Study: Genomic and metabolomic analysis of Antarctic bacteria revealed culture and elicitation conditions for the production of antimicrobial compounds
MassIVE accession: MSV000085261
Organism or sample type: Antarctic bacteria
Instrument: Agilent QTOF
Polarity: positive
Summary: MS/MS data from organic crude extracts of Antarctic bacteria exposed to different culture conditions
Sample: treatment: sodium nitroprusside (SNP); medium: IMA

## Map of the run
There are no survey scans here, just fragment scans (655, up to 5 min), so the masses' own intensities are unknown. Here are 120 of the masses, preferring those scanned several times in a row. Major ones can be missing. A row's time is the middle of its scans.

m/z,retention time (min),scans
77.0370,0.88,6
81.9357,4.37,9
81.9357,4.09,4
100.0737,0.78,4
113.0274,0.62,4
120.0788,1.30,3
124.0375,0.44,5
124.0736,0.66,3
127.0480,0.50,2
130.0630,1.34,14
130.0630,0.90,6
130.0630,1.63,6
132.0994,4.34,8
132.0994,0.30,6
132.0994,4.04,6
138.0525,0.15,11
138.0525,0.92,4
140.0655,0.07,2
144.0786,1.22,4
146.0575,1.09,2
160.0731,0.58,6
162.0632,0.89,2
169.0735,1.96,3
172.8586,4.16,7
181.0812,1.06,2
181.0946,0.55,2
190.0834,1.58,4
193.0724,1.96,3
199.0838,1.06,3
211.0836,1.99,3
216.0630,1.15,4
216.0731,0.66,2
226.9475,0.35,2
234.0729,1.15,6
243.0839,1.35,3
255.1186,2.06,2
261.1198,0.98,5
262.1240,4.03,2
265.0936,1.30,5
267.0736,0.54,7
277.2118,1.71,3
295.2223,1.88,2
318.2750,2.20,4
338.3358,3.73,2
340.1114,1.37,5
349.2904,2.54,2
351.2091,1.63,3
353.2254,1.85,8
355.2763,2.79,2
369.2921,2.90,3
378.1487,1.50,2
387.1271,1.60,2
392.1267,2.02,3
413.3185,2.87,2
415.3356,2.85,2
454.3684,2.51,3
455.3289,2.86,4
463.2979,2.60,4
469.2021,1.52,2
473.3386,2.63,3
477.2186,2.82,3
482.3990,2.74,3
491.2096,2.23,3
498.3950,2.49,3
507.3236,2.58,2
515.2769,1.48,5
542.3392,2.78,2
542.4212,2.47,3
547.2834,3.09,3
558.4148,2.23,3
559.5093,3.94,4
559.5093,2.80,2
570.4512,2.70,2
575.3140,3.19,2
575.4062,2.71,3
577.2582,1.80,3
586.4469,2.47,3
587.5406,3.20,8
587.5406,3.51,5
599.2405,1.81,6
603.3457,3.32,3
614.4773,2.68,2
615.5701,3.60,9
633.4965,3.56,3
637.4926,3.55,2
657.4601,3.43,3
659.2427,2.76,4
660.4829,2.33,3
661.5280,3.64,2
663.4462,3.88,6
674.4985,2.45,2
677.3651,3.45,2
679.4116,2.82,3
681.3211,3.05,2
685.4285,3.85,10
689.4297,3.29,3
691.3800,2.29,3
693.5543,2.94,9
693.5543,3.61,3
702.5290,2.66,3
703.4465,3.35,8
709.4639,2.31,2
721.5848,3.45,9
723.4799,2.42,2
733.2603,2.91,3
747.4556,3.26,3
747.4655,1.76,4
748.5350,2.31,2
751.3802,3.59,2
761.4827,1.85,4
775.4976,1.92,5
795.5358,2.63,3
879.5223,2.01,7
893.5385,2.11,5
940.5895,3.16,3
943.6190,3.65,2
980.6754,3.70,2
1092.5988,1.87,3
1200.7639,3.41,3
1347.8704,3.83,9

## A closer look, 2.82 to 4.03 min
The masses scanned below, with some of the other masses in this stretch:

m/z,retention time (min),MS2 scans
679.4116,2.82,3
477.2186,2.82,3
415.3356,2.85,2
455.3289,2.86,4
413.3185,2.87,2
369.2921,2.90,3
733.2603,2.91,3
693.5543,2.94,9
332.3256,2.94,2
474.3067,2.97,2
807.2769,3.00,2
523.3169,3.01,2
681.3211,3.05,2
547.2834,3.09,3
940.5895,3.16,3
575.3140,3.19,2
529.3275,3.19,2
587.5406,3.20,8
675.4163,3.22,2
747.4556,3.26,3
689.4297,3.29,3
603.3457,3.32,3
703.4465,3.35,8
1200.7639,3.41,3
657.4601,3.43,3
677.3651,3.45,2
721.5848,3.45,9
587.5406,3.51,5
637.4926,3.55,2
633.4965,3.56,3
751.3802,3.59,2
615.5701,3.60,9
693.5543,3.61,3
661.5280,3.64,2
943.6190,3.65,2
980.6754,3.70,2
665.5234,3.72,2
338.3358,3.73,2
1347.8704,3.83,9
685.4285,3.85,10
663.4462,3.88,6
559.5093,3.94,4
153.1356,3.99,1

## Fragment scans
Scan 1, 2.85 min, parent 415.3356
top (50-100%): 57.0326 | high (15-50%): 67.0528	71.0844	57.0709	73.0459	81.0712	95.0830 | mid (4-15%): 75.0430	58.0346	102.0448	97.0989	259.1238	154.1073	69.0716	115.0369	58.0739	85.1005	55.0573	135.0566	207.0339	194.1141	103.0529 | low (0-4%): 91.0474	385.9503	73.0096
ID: Ion C24H47O5+, likely [M+H]+ of C24H46O5; structure open. (p = 0.89) Class: Glycerolipids. A better scan would help confirm this.

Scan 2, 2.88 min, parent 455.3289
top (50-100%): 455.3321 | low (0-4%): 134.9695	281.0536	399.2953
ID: Best ion formula, uncertain: C24H48NaO6+. A better scan would help confirm this.

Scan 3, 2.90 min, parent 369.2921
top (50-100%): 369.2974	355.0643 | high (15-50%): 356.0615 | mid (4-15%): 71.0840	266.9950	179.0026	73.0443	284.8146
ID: Likely siloxane background ion. A better scan would help confirm this. (p = 0.93)

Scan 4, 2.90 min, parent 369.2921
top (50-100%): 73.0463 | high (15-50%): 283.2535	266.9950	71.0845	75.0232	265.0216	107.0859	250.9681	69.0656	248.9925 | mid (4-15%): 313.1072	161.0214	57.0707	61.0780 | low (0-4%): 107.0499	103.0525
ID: Likely siloxane background ion. A better scan would help confirm this. (p = 0.93)

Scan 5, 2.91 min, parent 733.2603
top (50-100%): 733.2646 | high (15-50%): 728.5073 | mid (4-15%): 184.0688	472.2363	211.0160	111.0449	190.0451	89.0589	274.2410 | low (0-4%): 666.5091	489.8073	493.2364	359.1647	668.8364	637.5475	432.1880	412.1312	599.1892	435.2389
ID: Small ions: 111.0449 C6H7O2+, 89.0589 C4H9O2+. Possible markers: 89.0589 (polyethylene glycol unit). Formula: undetermined. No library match.

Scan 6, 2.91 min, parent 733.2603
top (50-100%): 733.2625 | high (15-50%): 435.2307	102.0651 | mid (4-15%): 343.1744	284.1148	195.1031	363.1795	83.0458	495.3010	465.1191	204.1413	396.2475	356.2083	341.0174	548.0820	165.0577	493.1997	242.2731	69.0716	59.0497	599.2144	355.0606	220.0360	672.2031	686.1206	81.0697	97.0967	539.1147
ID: Small ions: 81.0697 C6H9+, 59.0497 C3H7O+. Formula: undetermined. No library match.

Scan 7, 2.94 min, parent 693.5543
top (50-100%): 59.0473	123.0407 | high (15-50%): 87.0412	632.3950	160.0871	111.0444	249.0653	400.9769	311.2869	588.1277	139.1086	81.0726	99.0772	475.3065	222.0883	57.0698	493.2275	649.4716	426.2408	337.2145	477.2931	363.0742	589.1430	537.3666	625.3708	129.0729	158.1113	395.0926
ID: Small ions: 59.0473 C3H7O+, 57.0698 C4H9+. Formula: undetermined. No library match.

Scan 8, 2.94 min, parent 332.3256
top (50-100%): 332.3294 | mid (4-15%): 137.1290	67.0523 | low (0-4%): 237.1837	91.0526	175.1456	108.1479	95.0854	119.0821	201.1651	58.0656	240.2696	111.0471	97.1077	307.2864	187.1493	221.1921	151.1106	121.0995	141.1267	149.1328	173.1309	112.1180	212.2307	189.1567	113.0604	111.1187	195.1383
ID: Small ions: 95.0854 C7H11+, 58.0656 C3H8N+. Formula: undetermined. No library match.

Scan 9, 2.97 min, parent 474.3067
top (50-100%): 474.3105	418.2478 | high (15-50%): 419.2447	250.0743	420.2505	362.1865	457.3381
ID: Mass differences fit C4H8 to 418.2478. Best ion formula, uncertain: C28H45NO3P+. A better scan would help confirm this. (p = 0.69).
Ranked candidates for C28H44NO3P [M+H]+: CC(C)(C)c1ccc(OP(N)(=O)Oc2ccc(C(C)(C)C)cc2C(C)(C)C)c(C(C)(C)C)c1 (in silico), p=12% | not listed, p=88%

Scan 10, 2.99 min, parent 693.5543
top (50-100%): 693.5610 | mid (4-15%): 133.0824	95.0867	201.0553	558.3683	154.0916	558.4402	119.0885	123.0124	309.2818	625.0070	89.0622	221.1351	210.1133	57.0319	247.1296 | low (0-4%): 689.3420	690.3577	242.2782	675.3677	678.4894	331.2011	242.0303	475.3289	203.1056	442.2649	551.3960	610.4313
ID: Small ions: 95.0867 C7H11+, 57.0319 C3H5O+. Formula: undetermined. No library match.

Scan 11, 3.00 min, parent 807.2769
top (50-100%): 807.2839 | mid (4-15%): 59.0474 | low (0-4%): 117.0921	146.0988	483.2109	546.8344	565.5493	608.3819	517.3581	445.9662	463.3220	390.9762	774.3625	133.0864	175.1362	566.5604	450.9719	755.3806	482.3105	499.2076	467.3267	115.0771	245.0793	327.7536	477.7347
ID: Small ions: 117.0921 C6H13O2+, 59.0474 C3H7O+. Formula: undetermined. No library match.

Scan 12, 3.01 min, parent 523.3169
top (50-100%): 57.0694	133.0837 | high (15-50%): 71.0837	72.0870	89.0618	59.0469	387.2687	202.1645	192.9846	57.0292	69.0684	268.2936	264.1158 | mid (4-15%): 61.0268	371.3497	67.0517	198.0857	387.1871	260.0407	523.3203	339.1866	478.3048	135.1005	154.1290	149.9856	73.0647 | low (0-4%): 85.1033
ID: Small ions: 135.1005 C6H15O3+, 71.0837 C5H11+, 69.0684 C5H9+, 61.0268 C2H5O2+, 57.0694 C4H9+. Formula: undetermined. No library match.

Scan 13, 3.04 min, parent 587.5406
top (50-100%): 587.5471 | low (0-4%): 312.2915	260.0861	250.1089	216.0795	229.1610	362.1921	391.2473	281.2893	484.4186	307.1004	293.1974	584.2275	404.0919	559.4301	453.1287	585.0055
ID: Best ion formula, uncertain: C36H72N2NaO2+. Another ion of the same compound would help confirm this.

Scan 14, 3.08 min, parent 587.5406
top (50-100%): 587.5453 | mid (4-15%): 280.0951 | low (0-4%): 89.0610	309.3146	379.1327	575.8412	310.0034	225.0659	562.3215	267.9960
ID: Best ion formula, uncertain: C36H72N2NaO2+. Another ion of the same compound would help confirm this.

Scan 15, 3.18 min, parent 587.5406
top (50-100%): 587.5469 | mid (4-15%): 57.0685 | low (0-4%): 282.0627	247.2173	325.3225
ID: Tentatively N-[2-(hexadecanoylamino)ethyl]octadecanamide, CCCCCCCCCCCCCCCCCC(=O)NCCNC(=O)CCCCCCCCCCCCCCC or a related isomer (C36H72N2O2, [M+Na]+). Another ion of the same compound would help confirm this. (p = 0.58)

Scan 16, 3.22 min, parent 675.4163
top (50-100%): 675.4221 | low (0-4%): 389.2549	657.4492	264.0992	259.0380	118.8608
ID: Ion C40H60NaO7+, likely [M+Na]+ of C40H60O7; structure open. A better scan would help confirm this. (p = 0.70)

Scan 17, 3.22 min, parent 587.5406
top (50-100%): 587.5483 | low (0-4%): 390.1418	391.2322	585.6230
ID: Composition C36H72N2NaO2+; not identified further. Another ion of the same compound would help confirm this.

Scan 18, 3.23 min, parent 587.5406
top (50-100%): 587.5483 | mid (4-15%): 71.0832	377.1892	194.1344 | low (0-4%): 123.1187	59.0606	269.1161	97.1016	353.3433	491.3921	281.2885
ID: Best ion formula, uncertain: C36H72N2NaO2+. Another ion of the same compound would help confirm this.

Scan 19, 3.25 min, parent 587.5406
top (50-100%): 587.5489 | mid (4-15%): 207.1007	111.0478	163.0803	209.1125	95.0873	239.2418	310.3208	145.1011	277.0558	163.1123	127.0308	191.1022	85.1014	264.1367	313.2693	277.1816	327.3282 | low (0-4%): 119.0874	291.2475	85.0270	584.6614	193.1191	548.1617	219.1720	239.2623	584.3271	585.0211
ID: Best ion formula, uncertain: C36H72N2NaO2+. Another ion of the same compound would help confirm this.

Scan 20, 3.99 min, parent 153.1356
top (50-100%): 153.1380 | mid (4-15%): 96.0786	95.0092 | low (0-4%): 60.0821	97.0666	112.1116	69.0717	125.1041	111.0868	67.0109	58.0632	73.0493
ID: Mass differences fit C2H4 to 125.1041. Small ions: 60.0821 C3H10N+. Formula: undetermined. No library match.

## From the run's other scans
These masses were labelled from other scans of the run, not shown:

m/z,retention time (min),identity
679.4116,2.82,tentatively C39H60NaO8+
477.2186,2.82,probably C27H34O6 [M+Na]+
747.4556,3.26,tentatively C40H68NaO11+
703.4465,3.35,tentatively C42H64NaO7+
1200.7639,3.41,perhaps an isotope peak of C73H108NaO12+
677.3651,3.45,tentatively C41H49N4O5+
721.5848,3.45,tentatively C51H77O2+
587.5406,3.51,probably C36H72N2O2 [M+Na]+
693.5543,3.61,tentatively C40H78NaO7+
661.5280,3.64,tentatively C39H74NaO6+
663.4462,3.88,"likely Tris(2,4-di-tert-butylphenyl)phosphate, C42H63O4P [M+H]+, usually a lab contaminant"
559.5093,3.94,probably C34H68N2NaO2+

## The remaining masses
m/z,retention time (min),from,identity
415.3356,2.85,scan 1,probably C24H46O5 [M+H]+
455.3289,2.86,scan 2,tentatively C24H48NaO6+
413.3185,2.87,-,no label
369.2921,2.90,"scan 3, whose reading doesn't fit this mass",no label
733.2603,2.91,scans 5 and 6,no label
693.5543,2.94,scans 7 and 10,no label
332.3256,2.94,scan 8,no label
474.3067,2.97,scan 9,tentatively C28H45NO3P+
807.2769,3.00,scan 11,no label
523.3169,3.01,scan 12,no label
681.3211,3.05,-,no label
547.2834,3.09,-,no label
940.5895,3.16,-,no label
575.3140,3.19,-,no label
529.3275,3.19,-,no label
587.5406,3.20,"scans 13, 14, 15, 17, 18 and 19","tentatively N-[2-(hexadecanoylamino)ethyl]octadecanamide or an isomer, C36H72N2O2 [M+Na]+, usually a lab contaminant"
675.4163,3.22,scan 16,probably C40H60O7 [M+Na]+
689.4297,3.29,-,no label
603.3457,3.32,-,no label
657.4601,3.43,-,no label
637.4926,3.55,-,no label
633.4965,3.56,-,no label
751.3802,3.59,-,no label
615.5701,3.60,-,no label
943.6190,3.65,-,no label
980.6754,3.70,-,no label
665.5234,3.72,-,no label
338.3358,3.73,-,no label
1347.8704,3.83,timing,"probably [2M+Na]+ of the molecule that gives 663.4462 (likely Tris(2,4-di-tert-butylphenyl)phosphate), usually a lab contaminant"
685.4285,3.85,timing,"probably [M+Na]+ of the molecule that gives 663.4462 (likely Tris(2,4-di-tert-butylphenyl)phosphate), usually a lab contaminant"
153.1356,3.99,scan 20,no label

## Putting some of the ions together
- At 3.88 min, 3 masses probably come from one molecule, likely Tris(2,4-di-tert-butylphenyl)phosphate (C42H63O4P), usually a lab contaminant: 663.4462 [M+H]+, 685.4285 [M+Na]+ and 1347.8704 [2M+Na]+.